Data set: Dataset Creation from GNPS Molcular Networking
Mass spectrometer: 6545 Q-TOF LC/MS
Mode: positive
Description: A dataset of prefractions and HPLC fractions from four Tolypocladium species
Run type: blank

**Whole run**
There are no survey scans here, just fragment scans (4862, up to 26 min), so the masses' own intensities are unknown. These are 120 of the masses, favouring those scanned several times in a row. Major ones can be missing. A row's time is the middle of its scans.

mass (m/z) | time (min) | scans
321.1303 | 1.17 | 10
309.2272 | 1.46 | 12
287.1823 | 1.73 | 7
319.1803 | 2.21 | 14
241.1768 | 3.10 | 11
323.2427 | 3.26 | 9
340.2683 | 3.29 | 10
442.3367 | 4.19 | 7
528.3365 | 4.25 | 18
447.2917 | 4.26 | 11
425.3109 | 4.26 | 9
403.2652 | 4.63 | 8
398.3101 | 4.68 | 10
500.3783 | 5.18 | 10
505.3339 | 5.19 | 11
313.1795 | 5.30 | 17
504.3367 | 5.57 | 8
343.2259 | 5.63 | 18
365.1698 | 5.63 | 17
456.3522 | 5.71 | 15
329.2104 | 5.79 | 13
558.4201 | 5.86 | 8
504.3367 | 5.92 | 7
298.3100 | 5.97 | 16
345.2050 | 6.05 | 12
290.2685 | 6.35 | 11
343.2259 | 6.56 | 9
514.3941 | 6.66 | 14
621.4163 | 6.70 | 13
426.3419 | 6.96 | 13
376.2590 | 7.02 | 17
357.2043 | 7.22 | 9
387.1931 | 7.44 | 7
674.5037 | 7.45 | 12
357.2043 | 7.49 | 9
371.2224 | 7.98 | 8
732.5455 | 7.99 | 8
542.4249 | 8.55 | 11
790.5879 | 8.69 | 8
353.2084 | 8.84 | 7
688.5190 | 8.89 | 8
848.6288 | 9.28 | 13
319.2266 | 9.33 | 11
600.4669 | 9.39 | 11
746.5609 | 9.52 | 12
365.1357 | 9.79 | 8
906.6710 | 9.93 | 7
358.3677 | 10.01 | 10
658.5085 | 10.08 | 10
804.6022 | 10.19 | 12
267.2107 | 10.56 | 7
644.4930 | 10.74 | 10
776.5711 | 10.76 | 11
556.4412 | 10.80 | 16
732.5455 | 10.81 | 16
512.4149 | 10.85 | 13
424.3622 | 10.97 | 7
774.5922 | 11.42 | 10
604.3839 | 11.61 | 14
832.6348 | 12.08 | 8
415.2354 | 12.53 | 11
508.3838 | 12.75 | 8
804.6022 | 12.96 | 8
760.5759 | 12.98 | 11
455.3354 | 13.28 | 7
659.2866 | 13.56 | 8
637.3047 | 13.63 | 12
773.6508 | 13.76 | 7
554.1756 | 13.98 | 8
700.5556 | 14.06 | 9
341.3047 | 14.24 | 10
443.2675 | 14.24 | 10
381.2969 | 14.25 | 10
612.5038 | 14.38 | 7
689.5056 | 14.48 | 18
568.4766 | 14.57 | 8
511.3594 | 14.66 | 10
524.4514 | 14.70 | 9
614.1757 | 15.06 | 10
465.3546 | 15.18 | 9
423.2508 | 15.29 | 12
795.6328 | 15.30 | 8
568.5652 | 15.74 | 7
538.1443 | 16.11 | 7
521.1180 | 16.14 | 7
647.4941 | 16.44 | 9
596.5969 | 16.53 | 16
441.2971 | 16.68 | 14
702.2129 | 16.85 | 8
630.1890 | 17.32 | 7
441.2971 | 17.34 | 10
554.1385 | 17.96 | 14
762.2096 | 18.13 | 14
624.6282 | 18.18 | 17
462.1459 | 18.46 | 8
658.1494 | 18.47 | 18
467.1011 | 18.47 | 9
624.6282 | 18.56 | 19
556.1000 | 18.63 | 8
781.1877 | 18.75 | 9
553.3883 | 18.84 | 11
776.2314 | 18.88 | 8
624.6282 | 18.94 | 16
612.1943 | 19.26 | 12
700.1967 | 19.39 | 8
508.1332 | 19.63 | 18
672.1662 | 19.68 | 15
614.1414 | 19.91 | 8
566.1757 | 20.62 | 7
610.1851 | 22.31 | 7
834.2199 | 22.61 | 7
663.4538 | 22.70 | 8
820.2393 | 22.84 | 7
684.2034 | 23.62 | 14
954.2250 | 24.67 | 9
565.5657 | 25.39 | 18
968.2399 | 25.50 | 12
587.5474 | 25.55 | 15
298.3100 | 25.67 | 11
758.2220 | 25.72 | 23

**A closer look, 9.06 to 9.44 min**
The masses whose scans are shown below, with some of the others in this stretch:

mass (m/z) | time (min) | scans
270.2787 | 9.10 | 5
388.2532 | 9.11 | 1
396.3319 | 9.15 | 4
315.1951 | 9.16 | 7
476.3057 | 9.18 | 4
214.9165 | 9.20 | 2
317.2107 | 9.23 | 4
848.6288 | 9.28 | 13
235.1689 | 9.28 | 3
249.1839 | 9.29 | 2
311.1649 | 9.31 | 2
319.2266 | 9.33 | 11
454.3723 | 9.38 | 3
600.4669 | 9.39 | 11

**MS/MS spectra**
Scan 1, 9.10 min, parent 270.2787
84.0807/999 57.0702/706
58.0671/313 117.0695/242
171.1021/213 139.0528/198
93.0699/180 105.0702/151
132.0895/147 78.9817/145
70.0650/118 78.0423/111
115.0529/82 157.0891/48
Best ion formula, uncertain: C17H36NO+. (p = 0.85).
Fragment ions:
  57.0702: C4H9+
  70.0650: C4H8N+
  84.0807: C5H10N+
  93.0699: C7H9+

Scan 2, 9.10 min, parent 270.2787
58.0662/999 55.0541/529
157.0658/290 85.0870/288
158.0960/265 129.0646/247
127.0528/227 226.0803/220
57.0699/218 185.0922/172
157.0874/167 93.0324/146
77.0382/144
Ion formula C17H36NO+; adduct and structure open. This scan alone may not settle the call.

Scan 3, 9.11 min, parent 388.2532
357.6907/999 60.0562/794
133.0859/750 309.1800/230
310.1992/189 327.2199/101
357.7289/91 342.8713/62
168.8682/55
Best ion formula, uncertain: C16H38NO9+. This scan alone may not settle the call. (p = 0.68).
Fragment ions:
  133.0859: C6H13O3+

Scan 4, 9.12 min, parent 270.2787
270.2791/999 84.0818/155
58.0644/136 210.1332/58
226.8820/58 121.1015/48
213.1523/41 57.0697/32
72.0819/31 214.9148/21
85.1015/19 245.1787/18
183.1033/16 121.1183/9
Best ion formula, uncertain: C17H36NO+.

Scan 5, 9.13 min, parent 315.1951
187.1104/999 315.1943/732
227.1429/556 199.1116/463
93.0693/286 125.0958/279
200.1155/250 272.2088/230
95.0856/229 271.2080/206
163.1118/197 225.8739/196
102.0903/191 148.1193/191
[M+H]+ of C20H26O3; a weak lead is CC(C)c1ccc2c(c1)C(=O)CC1C(C)(C(=O)O)CCCC21C or something close to it. (p = 0.57). Likely class: Prenol lipids.
Fragment ions:
  93.0693: C7H9+
  95.0856: C7H11+
  125.0958: C8H13O+
  163.1118: C11H15O+
  187.1104: C13H15O+
  199.1116: C14H15O+
  227.1429: C16H19O+ loss of C4H8O2
  315.1943: precursor
Ranked candidates for C20H26O3 [M+H]+:
  CC(C)c1ccc2c(c1)C(=O)CC1C(C)(C(=O)O)CCCC21C, p=0.40
  CC(C)c1ccc2c(c1)C(=O)CC1C(C)(OC=O)CCCC21C, p=0.14
  something else, p=0.46

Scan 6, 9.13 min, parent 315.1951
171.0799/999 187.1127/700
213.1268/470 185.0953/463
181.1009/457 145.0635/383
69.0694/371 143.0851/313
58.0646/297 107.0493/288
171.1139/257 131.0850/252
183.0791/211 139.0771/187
C20H27O3+; most likely C20H26O3 as [M+H]+. No structure assigned. (p = 0.77).
Fragment ions:
  69.0694: C5H9+
  107.0493: C7H7O+
  131.0850: C10H11+
  143.0851: C11H11+
  171.0799: C12H11O+
  181.1009: C14H13+
  183.0791: C13H11O+
  185.0953: C13H13O+
  213.1268: C15H17O+
Ranked candidates for C20H26O3 [M+H]+:
  CC(C)c1ccc2c(c1)C(=O)CC1C(C)(C(=O)O)CCCC21C, p=0.20
  CC(C)c1ccc2c(c1)C(=O)C(O)C1C(C)(C=O)CCCC21C, p=0.04
  something else, p=0.76

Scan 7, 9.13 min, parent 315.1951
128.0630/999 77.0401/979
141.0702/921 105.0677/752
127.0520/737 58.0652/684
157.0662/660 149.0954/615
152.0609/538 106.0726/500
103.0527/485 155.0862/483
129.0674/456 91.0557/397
Ion formula C20H27O3+; adduct and structure open.

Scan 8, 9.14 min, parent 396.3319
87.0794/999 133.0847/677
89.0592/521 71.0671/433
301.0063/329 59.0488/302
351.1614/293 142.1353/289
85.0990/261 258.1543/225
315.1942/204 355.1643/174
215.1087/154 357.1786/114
Best ion formula, uncertain: C20H46NO6+. The call may need more than this one scan.

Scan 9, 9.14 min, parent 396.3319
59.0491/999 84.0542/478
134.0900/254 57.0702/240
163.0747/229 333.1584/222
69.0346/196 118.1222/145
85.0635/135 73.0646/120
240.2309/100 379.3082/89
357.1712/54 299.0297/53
Fragments with one fitting formula: 118.1222 C6H16NO+, 59.0491 C3H7O+, 57.0702 C4H9+.

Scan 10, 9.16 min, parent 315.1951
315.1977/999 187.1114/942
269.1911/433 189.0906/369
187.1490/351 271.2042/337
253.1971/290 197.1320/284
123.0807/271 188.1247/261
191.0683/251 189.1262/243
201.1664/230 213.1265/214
Precursor loses CO2 to 271.2042, CH2O2 to 269.1911. Fragments with one fitting formula: 123.0807 C8H11O+.

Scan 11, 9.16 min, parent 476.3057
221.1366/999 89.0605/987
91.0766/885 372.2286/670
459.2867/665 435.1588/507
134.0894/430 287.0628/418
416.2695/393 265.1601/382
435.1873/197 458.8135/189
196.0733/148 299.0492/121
Best ion formula, uncertain: C20H46NO11+. This scan alone may not settle the call. Much of the strong signal is not assigned to this ion.

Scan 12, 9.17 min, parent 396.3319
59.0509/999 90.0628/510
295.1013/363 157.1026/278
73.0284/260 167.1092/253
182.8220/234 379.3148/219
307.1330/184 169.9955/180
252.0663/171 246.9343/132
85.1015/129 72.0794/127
Fragments with one fitting formula: 85.1015 C6H13+, 73.0284 C3H5O2+.

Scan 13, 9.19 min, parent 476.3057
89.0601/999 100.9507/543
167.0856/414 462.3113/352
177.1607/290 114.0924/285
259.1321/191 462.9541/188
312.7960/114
[M+NH4]+ of C20H42O11, probably decaethylene glycol, OCCOCCOCCOCCOCCOCCOCCOCCOCCOCCO.

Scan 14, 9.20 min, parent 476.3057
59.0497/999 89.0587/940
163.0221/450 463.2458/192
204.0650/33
Likely decaethylene glycol, OCCOCCOCCOCCOCCOCCOCCOCCOCCOCCO or a close isomer (C20H42O11, [M+NH4]+). (p = 0.72).
Fragment ions:
  59.0497: C3H7O+
  89.0587: C4H9O2+
Ranked candidates for C20H42O11 [M+NH4]+:
  decaethylene glycol, OCCOCCOCCOCCOCCOCCOCCOCCOCCOCCO, p=0.38
  CCOC(O)COCCOCCOCCOCCOCCOCCOCCOCCO, p=0.07
  COC(COCCOCCOCCOCCOCCOCCOCCOCCO)OC, p=0.04
  something else, p=0.51

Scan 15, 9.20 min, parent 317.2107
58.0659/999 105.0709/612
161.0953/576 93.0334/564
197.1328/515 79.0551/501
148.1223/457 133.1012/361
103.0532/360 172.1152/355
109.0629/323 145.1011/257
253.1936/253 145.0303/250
C20H29O3+; most likely C20H28O3 as [M+H]+. No structure assigned. (p = 0.90).
Fragment ions:
  79.0551: C6H7+
  93.0334: C6H5O+
  103.0532: C8H7+
  133.1012: C10H13+
  145.1011: C11H13+
  161.0953: C11H13O+
  197.1328: C15H17+
  253.1936: C19H25+ loss of CH2O2 + H2O
Ranked candidates for C20H28O3 [M+H]+:
  Gestronol, CC(=O)C1(O)CCC2C3CCC4=CC(=O)CCC4C3CCC21C, p=0.46
  CC1(O)CCC2C3CCC4=CC(=O)CCC4(C)C34OC4CC21C, p=0.08
  CC12CCC3C(CC=C4CC(OC=O)CCC43C)C1CCC2=O, p=0.04
  something else, p=0.42

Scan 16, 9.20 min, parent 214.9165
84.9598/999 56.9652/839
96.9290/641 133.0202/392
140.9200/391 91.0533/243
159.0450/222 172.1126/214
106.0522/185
Reads as inorganic or metal-containing ion. (p = 0.80)

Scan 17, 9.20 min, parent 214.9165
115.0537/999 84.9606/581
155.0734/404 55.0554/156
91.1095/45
Reads as inorganic or metal-containing ion. This scan alone may not settle the call. (p = 0.78)

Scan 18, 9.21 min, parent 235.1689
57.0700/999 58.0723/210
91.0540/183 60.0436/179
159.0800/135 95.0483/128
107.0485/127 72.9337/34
Tentatively 3,5-Ditert-butyl-4-hydroxybenzaldehyde, CC(C)(C)c1cc(C=O)cc(C(C)(C)C)c1O (C15H22O2, [M+H]+). (p = 0.56).
Fragment ions:
  57.0700: C4H9+
  91.0540: C7H7+
  95.0483: C6H7O+
  107.0485: C7H7O+
Ranked candidates for C15H22O2 [M+H]+:
  3,5-Ditert-butyl-4-hydroxybenzaldehyde, CC(C)(C)c1cc(C=O)cc(C(C)(C)C)c1O, p=0.56
  3,5-Di-tert-butylsalicylaldehyde, CC(C)(C)c1cc(C=O)c(O)c(C(C)(C)C)c1, p=0.36
  something else, p=0.08

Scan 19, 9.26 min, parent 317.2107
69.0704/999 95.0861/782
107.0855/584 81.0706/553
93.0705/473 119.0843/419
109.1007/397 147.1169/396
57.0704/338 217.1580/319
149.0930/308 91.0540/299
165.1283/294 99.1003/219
C20H29O3+; most likely C20H28O3 as [M+H]+. No structure assigned. (p = 0.83).
Fragment ions:
  57.0704: C4H9+
  69.0704: C5H9+
  81.0706: C6H9+
  91.0540: C7H7+
  93.0705: C7H9+
  95.0861: C7H11+
  107.0855: C8H11+
  109.1007: C8H13+
  119.0843: C9H11+
  147.1169: C11H15+
  217.1580: C15H21O+

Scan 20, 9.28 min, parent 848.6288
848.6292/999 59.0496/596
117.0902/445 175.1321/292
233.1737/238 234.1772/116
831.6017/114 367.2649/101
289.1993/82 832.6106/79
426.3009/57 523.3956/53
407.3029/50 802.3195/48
[M+NH4]+ of C42H86O15, probably CC(O)COC(C)COC(C)COC(C)COC(C)COC(C)COC(C)COC(C)COC(C)COC(C)COC(C)COC(C)COC(C)COC(C)CO. (p = 0.73). Likely class: Organooxygen compounds.
Fragment ions:
  59.0496: C3H7O+
  117.0902: C6H13O2+
  175.1321: C9H19O3+
  233.1737: C12H25O4+
  289.1993: C15H29O5+
  367.2649: C25H35O2+
  426.3009: C27H40NO3+
  831.6017: C42H87O15+ loss of NH3
  848.6292: precursor
Ranked candidates for C42H86O15 [M+NH4]+:
  CC(O)COC(C)COC(C)COC(C)COC(C)COC(C)COC(C)COC(C)COC(C)COC(C)COC(C)COC(C)COC(C)COC(C)CO, p=0.73
  something else, p=0.27

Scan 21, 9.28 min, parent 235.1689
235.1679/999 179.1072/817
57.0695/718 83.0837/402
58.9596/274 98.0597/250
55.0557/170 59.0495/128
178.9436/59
Tentatively 3,5-Ditert-butyl-4-hydroxybenzaldehyde, CC(C)(C)c1cc(C=O)cc(C(C)(C)C)c1O (C15H22O2, [M+H]+). (p = 0.56).
Fragment ions:
  57.0695: C4H9+
  59.0495: C3H7O+
  179.1072: C11H15O2+ loss of C4H8
  235.1679: precursor
Ranked candidates for C15H22O2 [M+H]+:
  3,5-Ditert-butyl-4-hydroxybenzaldehyde, CC(C)(C)c1cc(C=O)cc(C(C)(C)C)c1O, p=0.56
  3,5-Di-tert-butylsalicylaldehyde, CC(C)(C)c1cc(C=O)c(O)c(C(C)(C)C)c1, p=0.11
  something else, p=0.33

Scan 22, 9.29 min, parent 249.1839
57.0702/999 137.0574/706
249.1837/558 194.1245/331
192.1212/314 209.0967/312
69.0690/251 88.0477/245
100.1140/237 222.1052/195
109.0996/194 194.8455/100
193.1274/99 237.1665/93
Best ion formula, uncertain: C16H25O2+. Much of the strong signal is not assigned to this ion.

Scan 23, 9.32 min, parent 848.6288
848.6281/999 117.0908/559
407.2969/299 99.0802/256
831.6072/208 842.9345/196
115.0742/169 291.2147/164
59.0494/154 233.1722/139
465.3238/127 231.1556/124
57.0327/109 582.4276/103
Ion formula C42H90NO15+; adduct and structure open. (p = 0.91).
Fragment ions:
  57.0327: C3H5O+
  59.0494: C3H7O+
  99.0802: C6H11O+
  115.0742: C6H11O2+
  117.0908: C6H13O2+
  291.2147: C15H31O5+
  465.3238: C30H43NO3+•
  831.6072: C42H87O15+ loss of NH3
  848.6281: precursor

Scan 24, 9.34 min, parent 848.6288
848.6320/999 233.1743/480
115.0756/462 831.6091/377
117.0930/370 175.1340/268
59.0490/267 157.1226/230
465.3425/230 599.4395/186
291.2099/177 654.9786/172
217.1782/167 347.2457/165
Best ion formula, uncertain: C42H90NO15+. This scan alone may not settle the call. (p = 0.90).
Fragment ions:
  59.0490: C3H7O+
  115.0756: C6H11O2+
  157.1226: C9H17O2+
  217.1782: C12H25O3+
  233.1743: C12H25O4+
  291.2099: C22H27+
  347.2457: C21H33NO3+•
  465.3425: C24H49O8+
  599.4395: C30H63O11+
  848.6320: precursor

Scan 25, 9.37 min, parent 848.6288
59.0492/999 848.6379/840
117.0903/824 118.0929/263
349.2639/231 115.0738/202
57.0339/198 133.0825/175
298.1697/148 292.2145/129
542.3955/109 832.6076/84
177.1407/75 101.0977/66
Fragments with one fitting formula: 59.0492 C3H7O+, 57.0339 C3H5O+.

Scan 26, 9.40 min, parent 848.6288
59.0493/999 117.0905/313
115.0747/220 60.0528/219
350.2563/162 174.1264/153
Tentatively CC(O)COC(C)COC(C)COC(C)COC(C)COC(C)COC(C)COC(C)COC(C)COC(C)COC(C)COC(C)COC(C)COC(C)CO (C42H86O15, [M+NH4]+). This scan alone may not settle the call. (p = 0.65).
Fragment ions:
  59.0493: C3H7O+
  115.0747: C6H11O2+
  117.0905: C6H13O2+
  174.1264: C12H16N+
Ranked candidates for C42H86O15 [M+NH4]+:
  CC(O)COC(C)COC(C)COC(C)COC(C)COC(C)COC(C)COC(C)COC(C)COC(C)COC(C)COC(C)COC(C)COC(C)CO, p=0.65
  something else, p=0.35

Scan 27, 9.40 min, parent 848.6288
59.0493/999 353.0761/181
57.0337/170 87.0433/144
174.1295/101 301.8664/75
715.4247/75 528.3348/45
Tentatively CC(O)COC(C)COC(C)COC(C)COC(C)COC(C)COC(C)COC(C)COC(C)COC(C)COC(C)COC(C)COC(C)COC(C)CO (C42H86O15, [M+NH4]+). This scan alone may not settle the call. (p = 0.66).
Fragment ions:
  57.0337: C3H5O+
  59.0493: C3H7O+
  87.0433: C4H7O2+
Ranked candidates for C42H86O15 [M+NH4]+:
  CC(O)COC(C)COC(C)COC(C)COC(C)COC(C)COC(C)COC(C)COC(C)COC(C)COC(C)COC(C)COC(C)COC(C)CO, p=0.66
  something else, p=0.34

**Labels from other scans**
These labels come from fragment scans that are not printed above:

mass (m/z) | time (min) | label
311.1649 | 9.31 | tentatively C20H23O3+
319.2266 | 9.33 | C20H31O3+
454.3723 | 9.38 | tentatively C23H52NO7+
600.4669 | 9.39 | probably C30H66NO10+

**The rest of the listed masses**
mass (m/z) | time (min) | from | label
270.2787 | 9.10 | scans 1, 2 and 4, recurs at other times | tentatively C17H36NO+ (perhaps background, or a peak's tail)
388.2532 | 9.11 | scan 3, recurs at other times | tentatively C16H38NO9+ (perhaps background, or a peak's tail)
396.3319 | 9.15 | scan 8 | tentatively C20H46NO6+
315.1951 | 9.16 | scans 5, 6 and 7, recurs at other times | tentatively CC(C)c1ccc2c(c1)C(=O)CC1C(C)(C(=O)O)CCCC21C or an isomer, C20H26O3 [M+H]+ (perhaps background, or a peak's tail)
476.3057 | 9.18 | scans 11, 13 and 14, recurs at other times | likely decaethylene glycol, C20H42O11 [M+NH4]+, usually a lab contaminant (perhaps background, or a peak's tail)
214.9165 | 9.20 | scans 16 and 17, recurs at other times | probably an inorganic or metal-containing ion (perhaps background, or a peak's tail)
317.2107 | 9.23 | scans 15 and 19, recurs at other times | probably C20H28O3 [M+H]+ (perhaps background, or a peak's tail)
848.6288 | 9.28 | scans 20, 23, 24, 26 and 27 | likely CC(O)COC(C)COC(C)COC(C)COC(C)COC(C)COC(C)COC(C)COC(C)COC(C)COC(C)COC(C)COC(C)COC(C)CO, C42H86O15 [M+NH4]+, usually a lab contaminant
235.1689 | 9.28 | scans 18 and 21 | tentatively 3,5-Ditert-butyl-4-hydroxybenzaldehyde, C15H22O2 [M+H]+, usually a lab contaminant
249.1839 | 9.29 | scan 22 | tentatively C16H25O2+ (the spectrum may be mixed)